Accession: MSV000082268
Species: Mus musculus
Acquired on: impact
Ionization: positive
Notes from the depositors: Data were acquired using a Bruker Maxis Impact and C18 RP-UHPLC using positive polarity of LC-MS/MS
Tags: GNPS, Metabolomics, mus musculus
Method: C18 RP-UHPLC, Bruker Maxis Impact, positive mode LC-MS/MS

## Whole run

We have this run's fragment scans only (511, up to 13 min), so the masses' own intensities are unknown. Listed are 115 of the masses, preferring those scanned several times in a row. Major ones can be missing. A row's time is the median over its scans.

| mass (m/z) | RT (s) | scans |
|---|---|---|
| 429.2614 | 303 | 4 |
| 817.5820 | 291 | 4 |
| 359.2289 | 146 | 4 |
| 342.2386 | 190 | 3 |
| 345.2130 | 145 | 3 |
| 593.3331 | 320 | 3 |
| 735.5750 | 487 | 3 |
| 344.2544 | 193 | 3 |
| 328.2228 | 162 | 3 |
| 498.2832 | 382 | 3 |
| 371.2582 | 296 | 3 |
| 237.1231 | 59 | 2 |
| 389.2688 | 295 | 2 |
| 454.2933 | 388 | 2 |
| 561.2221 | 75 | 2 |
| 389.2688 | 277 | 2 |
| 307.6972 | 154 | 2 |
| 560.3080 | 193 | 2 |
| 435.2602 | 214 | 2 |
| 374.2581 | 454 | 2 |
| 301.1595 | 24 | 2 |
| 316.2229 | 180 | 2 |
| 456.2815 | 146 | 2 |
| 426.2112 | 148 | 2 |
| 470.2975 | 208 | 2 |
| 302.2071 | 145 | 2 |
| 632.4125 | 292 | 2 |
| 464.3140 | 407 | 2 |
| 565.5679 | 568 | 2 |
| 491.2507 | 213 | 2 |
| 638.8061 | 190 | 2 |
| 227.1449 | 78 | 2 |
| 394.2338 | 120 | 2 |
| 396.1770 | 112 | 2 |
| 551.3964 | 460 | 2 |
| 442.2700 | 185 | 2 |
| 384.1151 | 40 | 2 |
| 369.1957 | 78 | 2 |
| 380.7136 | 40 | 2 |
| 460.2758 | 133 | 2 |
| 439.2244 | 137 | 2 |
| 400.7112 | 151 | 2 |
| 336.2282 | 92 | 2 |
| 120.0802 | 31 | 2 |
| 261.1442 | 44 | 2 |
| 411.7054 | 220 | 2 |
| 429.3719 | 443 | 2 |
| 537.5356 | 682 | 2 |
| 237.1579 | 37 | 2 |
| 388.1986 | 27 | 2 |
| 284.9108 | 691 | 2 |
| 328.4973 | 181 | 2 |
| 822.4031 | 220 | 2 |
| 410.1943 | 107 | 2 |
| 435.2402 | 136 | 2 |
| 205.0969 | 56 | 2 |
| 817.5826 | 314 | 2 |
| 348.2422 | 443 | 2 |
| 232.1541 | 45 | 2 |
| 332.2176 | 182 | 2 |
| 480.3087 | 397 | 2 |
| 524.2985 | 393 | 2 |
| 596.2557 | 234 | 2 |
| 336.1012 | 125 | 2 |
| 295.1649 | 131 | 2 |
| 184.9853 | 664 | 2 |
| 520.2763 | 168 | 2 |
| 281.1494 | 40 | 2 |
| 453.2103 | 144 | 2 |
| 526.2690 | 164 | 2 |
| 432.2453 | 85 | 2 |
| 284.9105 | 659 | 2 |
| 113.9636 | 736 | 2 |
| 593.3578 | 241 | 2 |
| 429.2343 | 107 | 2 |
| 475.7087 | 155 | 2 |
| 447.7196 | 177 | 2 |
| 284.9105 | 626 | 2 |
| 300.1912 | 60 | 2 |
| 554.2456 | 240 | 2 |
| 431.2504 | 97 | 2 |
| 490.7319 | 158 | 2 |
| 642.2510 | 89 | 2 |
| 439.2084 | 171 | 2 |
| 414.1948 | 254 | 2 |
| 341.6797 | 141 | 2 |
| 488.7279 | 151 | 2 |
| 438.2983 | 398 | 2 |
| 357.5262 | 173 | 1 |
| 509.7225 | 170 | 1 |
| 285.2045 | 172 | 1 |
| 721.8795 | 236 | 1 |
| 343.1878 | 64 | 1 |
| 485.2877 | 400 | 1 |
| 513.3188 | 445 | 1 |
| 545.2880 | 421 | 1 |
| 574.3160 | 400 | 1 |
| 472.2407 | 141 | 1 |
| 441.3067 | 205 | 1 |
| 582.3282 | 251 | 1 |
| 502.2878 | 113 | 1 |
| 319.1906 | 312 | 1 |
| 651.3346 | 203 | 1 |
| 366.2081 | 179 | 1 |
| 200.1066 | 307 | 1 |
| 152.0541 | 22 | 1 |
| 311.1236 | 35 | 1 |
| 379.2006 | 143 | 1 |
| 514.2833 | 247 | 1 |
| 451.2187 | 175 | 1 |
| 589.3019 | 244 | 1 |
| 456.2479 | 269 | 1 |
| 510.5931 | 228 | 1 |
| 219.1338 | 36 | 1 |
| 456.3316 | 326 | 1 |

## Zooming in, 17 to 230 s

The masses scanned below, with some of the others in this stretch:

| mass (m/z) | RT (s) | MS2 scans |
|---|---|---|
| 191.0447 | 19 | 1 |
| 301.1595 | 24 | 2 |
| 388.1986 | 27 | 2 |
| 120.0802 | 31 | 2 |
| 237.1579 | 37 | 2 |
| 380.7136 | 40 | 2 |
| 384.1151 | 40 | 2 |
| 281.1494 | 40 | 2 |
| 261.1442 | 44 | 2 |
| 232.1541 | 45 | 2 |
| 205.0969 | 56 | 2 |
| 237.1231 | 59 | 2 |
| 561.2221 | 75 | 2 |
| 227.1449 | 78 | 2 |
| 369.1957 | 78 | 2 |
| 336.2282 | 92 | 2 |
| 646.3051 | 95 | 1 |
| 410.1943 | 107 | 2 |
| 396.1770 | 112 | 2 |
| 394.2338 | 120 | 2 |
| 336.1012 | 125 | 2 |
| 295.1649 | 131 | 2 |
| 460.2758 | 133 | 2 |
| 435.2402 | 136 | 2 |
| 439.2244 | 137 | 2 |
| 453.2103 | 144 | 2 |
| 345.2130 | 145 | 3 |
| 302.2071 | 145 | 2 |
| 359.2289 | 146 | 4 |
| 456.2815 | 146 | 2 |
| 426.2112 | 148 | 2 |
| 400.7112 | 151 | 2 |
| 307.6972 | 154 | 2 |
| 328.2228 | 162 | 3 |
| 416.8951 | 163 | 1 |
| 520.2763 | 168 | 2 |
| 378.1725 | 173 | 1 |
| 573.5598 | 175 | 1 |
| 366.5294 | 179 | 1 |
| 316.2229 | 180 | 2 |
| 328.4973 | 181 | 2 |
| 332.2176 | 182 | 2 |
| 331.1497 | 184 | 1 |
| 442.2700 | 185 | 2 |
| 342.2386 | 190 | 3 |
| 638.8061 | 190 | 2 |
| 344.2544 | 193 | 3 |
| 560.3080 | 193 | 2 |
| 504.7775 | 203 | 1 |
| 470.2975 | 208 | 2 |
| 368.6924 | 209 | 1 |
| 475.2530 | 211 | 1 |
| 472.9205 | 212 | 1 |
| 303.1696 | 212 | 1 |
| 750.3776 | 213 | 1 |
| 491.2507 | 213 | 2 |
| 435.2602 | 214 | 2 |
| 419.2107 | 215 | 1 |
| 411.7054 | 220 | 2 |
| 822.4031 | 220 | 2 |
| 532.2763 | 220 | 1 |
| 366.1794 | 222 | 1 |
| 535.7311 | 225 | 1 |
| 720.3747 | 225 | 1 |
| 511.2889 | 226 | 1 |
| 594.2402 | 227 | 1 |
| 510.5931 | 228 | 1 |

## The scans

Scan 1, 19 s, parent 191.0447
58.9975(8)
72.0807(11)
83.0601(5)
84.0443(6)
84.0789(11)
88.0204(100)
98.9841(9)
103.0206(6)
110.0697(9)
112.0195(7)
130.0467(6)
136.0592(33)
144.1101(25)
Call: Unknown.

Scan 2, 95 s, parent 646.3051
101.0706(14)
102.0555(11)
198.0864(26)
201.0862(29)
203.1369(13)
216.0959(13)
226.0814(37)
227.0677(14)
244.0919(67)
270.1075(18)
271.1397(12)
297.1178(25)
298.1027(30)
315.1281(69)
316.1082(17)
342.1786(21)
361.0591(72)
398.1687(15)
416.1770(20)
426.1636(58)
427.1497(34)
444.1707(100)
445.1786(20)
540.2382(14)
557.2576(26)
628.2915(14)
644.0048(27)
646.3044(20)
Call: Low-mass fragments fit 102.0555 C4H8NO2+, 101.0706 C4H9N2O+.

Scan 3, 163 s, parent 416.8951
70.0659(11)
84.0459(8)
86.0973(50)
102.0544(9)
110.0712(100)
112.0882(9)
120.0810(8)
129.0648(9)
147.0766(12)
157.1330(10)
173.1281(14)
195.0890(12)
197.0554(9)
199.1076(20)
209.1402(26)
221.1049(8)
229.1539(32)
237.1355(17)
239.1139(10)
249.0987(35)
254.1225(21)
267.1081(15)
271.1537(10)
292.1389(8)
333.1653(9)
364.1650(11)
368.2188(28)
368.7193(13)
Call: Low-mass fragments fit 173.1281 C8H17N2O2+, 147.0766 C5H11N2O3+, 120.0810 C8H10N+, 110.0712 C5H8N3+, 102.0544 C4H8NO2+.

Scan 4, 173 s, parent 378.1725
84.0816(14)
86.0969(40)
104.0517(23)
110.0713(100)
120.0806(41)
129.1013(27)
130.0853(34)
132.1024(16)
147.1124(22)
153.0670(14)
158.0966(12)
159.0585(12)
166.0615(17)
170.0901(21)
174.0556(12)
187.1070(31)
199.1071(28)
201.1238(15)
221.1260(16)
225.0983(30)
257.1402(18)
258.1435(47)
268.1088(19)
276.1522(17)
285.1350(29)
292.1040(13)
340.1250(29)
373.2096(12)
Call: Low-mass fragments fit 158.0966 C11H12N+, 147.1124 C6H15N2O2+, 132.1024 C6H14NO2+, 120.0806 C8H10N+, 110.0713 C5H8N3+, 86.0969 C5H12N+.

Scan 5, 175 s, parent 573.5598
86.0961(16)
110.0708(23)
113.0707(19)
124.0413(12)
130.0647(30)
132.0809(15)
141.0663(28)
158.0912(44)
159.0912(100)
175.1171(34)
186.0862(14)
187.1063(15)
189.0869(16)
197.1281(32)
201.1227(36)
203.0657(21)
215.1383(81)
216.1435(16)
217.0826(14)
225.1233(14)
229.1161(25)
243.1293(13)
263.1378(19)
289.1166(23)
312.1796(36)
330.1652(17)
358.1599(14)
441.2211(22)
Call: Low-mass fragments fit 159.0912 C10H11N2+, 132.0809 C9H10N+, 130.0647 C9H8N+, 113.0707 C5H9N2O+, 110.0708 C5H8N3+, 86.0961 C5H12N+.

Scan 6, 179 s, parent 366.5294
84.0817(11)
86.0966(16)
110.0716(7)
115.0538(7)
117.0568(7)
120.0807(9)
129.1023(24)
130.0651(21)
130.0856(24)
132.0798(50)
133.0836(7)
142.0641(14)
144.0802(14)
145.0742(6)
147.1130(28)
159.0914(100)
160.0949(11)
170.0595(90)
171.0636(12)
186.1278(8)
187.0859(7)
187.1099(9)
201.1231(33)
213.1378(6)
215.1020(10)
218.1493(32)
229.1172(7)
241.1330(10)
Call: Low-mass fragments fit 159.0914 C10H11N2+, 147.1130 C6H15N2O2+, 144.0802 C10H10N+, 130.0651 C9H8N+, 129.1023 C6H13N2O+, 120.0807 C8H10N+, 115.0538 C9H7+, 86.0966 C5H12N+.

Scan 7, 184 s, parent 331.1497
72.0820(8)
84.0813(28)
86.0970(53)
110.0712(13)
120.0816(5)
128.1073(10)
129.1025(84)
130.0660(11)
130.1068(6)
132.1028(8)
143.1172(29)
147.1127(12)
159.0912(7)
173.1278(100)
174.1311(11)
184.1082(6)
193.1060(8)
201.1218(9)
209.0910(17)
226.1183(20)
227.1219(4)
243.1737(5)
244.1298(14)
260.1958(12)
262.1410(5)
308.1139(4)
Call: Low-mass fragments fit 147.1127 C6H15N2O2+, 129.1025 C6H13N2O+, 128.1073 C7H14NO+, 110.0712 C5H8N3+, 84.0813 C5H10N+.

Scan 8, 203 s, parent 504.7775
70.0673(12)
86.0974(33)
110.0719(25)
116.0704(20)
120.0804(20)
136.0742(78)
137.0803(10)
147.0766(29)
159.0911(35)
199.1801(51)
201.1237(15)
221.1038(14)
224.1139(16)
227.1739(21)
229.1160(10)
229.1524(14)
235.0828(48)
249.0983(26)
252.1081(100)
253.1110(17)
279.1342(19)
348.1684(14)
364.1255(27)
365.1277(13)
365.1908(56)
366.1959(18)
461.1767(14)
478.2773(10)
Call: Low-mass fragments fit 159.0911 C10H11N2+, 147.0766 C5H11N2O3+, 120.0804 C8H10N+, 116.0704 C5H10NO2+.

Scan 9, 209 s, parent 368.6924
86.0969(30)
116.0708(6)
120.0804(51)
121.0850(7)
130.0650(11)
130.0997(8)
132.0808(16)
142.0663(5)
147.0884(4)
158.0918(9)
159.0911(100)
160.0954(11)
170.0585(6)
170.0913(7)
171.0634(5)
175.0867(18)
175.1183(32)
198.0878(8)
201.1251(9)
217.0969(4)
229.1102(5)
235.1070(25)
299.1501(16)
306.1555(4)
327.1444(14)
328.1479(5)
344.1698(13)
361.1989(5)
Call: Low-mass fragments fit 159.0911 C10H11N2+, 158.0918 C6H12N3O2+, 132.0808 C9H10N+, 130.0650 C9H8N+, 120.0804 C8H10N+, 116.0708 C5H10NO2+, 86.0969 C5H12N+.

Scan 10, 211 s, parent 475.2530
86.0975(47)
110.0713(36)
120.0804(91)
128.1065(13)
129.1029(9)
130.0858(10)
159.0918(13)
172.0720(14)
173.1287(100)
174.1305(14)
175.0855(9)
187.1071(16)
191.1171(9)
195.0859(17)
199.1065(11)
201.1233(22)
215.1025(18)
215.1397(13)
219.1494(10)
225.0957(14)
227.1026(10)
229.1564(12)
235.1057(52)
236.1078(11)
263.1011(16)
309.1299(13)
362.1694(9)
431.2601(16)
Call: Ion formula probably C24H35N4O6+. This ion alone may not settle the call.
Peaks: m/z 110.0713 C5H8N3+ | m/z 120.0804 C8H10N+ | m/z 128.1065 C7H14NO+ | m/z 129.1029 C6H13N2O+ | m/z 130.0858 C6H12NO2+ | m/z 159.0918 C10H11N2+ | m/z 172.0720 C6H10N3O3+ | m/z 173.1287 C8H17N2O2+ | m/z 175.0855 C10H11N2O+ | m/z 187.1071 C8H15N2O3+ | m/z 191.1171 C11H15N2O+ | m/z 195.0859 C7H15O6+ | m/z 201.1233 C9H17N2O3+ | m/z 215.1025 C9H15N2O4+ | m/z 215.1397 C10H19N2O3+ | m/z 219.1494 C13H19N2O+ | m/z 227.1026 C10H15N2O4+ | m/z 229.1564 C14H19N3+• | m/z 362.1694 C18H24N3O5+ (C6H11NO lost)

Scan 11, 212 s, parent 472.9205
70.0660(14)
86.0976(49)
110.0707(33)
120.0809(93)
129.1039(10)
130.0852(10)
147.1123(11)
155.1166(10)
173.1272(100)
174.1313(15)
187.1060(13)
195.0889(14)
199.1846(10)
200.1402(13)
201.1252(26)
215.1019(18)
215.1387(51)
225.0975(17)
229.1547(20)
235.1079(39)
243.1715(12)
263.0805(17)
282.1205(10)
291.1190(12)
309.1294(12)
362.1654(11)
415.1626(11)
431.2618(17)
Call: Low-mass fragments fit 147.1123 C6H15N2O2+, 120.0809 C8H10N+, 110.0707 C5H8N3+.

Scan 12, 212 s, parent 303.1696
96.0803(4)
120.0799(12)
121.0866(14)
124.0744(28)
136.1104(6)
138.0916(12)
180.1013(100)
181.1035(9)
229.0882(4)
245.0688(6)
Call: Composition C17H23N2O3+; not identified further. A better scan would help confirm this.
Peaks: m/z 96.0803 C6H10N+ | m/z 120.0799 C8H10N+ (C9H13NO3 lost) | m/z 121.0866 C5H13O3+ (C12H10N2 lost) | m/z 138.0916 C8H12NO+ (C9H11NO2 lost) | m/z 180.1013 C10H14NO2+ (C7H9NO lost)

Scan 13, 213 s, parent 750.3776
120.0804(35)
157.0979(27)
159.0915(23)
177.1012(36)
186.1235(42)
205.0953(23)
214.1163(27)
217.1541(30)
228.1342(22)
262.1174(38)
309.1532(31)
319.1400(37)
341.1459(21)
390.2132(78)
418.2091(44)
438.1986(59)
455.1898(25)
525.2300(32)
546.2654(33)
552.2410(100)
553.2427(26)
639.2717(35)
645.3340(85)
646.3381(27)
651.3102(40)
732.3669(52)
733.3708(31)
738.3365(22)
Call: Losses from the precursor: H2O to 732.3669. Low-mass fragments fit 159.0915 C10H11N2+, 120.0804 C8H10N+. Formula candidates: C42H49FN7O5+, score 0.50.

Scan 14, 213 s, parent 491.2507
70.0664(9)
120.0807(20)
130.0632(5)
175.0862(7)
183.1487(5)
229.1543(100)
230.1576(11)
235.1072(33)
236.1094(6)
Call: Ion formula probably C24H35N4O7+.
Peaks: m/z 120.0807 C8H10N+ | m/z 175.0862 C10H11N2O+ | m/z 183.1487 C10H19N2O+ | m/z 229.1543 C11H21N2O3+ | m/z 235.1072 C12H15N2O3+

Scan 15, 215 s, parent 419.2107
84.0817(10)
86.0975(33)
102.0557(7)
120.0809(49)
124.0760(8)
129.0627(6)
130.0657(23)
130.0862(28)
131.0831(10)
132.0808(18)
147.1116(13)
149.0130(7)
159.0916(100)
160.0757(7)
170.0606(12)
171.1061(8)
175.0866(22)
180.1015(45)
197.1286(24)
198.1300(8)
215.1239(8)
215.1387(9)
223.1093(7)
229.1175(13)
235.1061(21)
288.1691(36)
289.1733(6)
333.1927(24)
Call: Low-mass fragments fit 159.0916 C10H11N2+, 132.0808 C9H10N+, 130.0862 C6H12NO2+, 124.0760 C7H10NO+, 120.0809 C8H10N+.

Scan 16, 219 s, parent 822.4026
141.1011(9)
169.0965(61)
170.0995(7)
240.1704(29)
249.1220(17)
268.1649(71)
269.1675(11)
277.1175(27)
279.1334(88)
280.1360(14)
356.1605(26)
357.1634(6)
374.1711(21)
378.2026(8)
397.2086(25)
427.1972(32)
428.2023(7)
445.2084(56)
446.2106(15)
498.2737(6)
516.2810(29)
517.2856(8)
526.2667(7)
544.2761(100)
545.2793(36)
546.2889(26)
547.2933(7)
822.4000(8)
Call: C41H56N7O11+; most likely C41H55N7O11 as [M+H]+. No structure assigned.
Peaks: m/z 169.0965 C8H13N2O2+ | m/z 240.1704 C12H22N3O2+ | m/z 268.1649 C13H22N3O3+ | m/z 277.1175 C14H17N2O4+ | m/z 279.1334 C14H19N2O4+ | m/z 397.2086 C18H29N4O6+ | m/z 445.2084 C22H29N4O6+ | m/z 498.2737 C31H36N3O3+ | m/z 822.4000 C41H56N7O11+ (precursor)

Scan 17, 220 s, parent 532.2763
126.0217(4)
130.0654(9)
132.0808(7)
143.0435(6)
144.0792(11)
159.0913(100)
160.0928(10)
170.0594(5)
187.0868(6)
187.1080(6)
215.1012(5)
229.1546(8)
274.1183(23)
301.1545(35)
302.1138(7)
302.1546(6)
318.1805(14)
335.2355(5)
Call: C26H38N5O7+; most likely C26H37N5O7 as [M+H]+. No structure assigned. Class: Polypeptides.
Peaks: m/z 130.0654 C9H8N+ | m/z 132.0808 C9H10N+ | m/z 159.0913 C10H11N2+ | m/z 170.0594 C11H8NO+ | m/z 187.0868 C11H11N2O+ | m/z 187.1080 C8H15N2O3+ | m/z 229.1546 C11H21N2O3+ | m/z 274.1183 C14H16N3O3+ | m/z 301.1545 C17H21N2O3+ | m/z 302.1138 C15H16N3O4+ | m/z 318.1805 C17H24N3O3+
Ranked candidates for C26H37N5O7 [M+H]+: CCC(C)C(NC(=O)C(Cc1c[nH]c2ccccc12)NC(=O)C(CC(=O)O)NC(=O)C(N)C(C)C)C(=O)O (in silico), p=0.08 | CC(C)CC(NC(=O)C(Cc1c[nH]c2ccccc12)NC(=O)C(CC(=O)O)NC(=O)C(N)C(C)C)C(=O)O (in silico), p=0.04 | none of these, p=0.88

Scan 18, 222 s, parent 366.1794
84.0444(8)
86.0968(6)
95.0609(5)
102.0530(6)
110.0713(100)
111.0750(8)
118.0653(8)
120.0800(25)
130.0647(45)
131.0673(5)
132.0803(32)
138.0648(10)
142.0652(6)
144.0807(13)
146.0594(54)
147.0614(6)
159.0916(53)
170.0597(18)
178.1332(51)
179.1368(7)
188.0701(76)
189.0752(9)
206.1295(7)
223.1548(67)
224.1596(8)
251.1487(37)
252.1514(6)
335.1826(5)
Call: Low-mass fragments fit 159.0916 C10H11N2+, 144.0807 C10H10N+, 142.0652 C10H8N+, 132.0803 C9H10N+, 130.0647 C9H8N+, 120.0800 C8H10N+, 118.0653 C8H8N+, 110.0713 C5H8N3+, 86.0968 C5H12N+, 84.0444 C4H6NO+.

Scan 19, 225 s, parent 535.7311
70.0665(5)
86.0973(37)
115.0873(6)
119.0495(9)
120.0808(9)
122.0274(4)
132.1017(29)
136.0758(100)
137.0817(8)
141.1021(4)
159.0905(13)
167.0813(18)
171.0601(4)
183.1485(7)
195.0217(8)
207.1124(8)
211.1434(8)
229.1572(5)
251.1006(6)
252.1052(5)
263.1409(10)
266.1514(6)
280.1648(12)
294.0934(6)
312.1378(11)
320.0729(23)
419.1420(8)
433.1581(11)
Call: Low-mass fragments fit 167.0813 C8H11N2O2+, 136.0758 C8H10NO+, 132.1017 C6H14NO2+, 120.0808 C8H10N+.

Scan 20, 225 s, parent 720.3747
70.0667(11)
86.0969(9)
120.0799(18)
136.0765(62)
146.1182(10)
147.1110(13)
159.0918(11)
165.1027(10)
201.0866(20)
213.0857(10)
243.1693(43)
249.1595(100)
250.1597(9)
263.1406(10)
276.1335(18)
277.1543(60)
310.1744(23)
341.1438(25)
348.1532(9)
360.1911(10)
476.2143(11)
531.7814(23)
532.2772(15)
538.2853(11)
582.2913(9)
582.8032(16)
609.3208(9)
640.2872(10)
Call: Low-mass fragments fit 165.1027 C9H13N2O+, 159.0918 C10H11N2+, 86.0969 C5H12N+.

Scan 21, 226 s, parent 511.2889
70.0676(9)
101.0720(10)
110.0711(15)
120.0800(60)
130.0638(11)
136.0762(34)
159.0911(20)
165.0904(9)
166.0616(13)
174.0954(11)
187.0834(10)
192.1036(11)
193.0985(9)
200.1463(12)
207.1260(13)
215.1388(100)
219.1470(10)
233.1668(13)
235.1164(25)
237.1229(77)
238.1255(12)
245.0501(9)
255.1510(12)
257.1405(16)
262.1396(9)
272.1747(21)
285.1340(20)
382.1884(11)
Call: Low-mass fragments fit 159.0911 C10H11N2+, 136.0762 C8H10NO+, 120.0800 C8H10N+, 110.0711 C5H8N3+.

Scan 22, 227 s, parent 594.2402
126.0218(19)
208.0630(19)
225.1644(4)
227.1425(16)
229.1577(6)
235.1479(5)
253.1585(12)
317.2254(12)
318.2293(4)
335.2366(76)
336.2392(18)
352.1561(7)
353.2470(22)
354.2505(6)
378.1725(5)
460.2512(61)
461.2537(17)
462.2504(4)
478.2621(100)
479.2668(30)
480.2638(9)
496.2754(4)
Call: C26H44NO10S2+; most likely C26H43NO10S2 as [M+H]+. No structure assigned.
Peaks: m/z 126.0218 C2H8NO3S+ | m/z 208.0630 C7H14NO4S+ | m/z 225.1644 C17H21+ | m/z 227.1425 C16H19O+ | m/z 229.1577 C16H21O+ | m/z 235.1479 C18H19+ | m/z 253.1585 C18H21O+ | m/z 317.2254 C24H29+ | m/z 335.2366 C24H31O+ | m/z 352.1561 C18H26NO4S+ | m/z 353.2470 C24H33O2+ | m/z 378.1725 C20H28NO4S+ | m/z 462.2504 C22H40NO7S+ (C4H4O3S lost) | m/z 478.2621 C22H40NO10+ (C4H4S2 lost)
Ranked candidates for C26H43NO10S2 [M+H]+: CC(CCC(=O)NCCS(=O)(=O)O)C1CCC2C3C(=O)CC4CC(OS(=O)(=O)O)CCC4(C)C3CC(O)C12C (in silico), p=0.04 | CC(CCC(=O)NCCS(=O)(=O)O)C1CCC2C3C(OS(=O)(=O)O)CC4CC(=O)CCC4(C)C3CC(O)C12C (in silico), p=0.03 | CC(CCC(=O)NCCS(=O)(=O)O)C1CCC2C3C(O)CC4CC(=O)CCC4(C)C3CC(OS(=O)(=O)O)C12C (in silico), p=0.03 | none of these, p=0.90

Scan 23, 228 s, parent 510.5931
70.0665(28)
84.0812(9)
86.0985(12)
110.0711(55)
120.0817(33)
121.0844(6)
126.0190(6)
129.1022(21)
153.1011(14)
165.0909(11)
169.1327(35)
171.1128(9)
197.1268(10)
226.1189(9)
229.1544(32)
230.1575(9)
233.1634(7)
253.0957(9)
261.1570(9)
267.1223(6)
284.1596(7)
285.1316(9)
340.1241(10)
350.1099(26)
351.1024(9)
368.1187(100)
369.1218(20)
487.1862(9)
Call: Low-mass fragments fit 171.1128 C8H15N2O2+, 129.1022 C6H13N2O+, 126.0190 C5H4NO3+, 110.0711 C5H8N3+, 84.0812 C5H10N+.

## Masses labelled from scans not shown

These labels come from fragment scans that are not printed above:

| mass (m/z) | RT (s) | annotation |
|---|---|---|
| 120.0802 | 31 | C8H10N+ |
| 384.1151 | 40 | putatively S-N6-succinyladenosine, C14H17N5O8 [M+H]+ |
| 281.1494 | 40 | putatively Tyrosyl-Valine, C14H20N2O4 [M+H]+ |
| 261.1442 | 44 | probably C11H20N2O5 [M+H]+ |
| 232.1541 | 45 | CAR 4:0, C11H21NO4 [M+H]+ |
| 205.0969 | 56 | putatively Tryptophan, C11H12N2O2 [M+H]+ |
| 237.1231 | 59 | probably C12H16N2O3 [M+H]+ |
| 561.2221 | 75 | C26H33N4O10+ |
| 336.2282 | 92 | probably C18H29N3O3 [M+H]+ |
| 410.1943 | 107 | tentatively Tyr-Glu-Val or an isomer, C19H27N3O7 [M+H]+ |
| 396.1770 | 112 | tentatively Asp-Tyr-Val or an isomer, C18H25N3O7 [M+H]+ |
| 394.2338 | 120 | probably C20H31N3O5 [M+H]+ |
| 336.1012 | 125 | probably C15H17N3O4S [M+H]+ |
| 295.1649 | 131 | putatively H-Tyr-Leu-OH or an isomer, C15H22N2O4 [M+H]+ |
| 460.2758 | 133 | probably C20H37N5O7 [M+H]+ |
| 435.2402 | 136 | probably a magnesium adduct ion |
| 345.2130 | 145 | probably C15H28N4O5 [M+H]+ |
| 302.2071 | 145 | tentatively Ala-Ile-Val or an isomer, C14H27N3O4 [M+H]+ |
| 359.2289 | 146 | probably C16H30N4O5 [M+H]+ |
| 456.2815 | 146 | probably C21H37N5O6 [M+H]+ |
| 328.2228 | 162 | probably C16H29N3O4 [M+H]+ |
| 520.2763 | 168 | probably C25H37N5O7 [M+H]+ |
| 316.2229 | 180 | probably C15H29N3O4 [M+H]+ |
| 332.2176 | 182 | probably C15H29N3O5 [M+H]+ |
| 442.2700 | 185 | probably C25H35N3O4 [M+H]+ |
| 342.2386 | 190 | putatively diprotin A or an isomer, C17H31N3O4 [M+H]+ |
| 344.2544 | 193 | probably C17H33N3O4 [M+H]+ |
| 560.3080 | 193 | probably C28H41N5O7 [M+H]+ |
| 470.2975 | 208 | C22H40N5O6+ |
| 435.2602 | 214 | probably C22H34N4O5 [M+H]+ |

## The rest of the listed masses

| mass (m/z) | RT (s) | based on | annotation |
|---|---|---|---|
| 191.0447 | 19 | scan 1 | unlabelled |
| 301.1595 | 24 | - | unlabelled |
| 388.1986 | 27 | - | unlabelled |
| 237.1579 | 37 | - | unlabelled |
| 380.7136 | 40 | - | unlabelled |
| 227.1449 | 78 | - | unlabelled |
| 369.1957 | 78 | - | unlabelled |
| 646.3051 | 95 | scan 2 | unlabelled |
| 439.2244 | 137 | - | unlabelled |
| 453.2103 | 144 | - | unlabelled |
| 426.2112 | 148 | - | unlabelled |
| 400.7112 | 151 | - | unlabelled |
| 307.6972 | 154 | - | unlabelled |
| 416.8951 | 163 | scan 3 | unlabelled |
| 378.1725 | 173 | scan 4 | unlabelled |
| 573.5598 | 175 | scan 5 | unlabelled |
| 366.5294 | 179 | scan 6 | unlabelled |
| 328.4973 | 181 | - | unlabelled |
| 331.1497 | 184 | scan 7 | unlabelled |
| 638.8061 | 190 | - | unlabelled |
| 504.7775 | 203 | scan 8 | unlabelled |
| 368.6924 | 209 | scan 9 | unlabelled |
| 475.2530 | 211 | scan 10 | tentatively C24H35N4O6+ |
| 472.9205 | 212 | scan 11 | unlabelled |
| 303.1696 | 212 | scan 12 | probably C17H23N2O3+ |
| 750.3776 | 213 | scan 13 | unlabelled |
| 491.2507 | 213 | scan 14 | tentatively C24H35N4O7+ |
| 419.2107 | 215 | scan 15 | unlabelled |
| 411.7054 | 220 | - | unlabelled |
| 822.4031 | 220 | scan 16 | probably C41H55N7O11 [M+H]+ |
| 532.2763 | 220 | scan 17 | probably C26H37N5O7 [M+H]+ |
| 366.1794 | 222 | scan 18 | unlabelled |
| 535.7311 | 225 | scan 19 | unlabelled |
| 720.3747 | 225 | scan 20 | unlabelled |
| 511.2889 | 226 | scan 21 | unlabelled |
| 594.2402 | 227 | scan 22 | probably C26H43NO10S2 [M+H]+ |
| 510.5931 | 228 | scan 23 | unlabelled |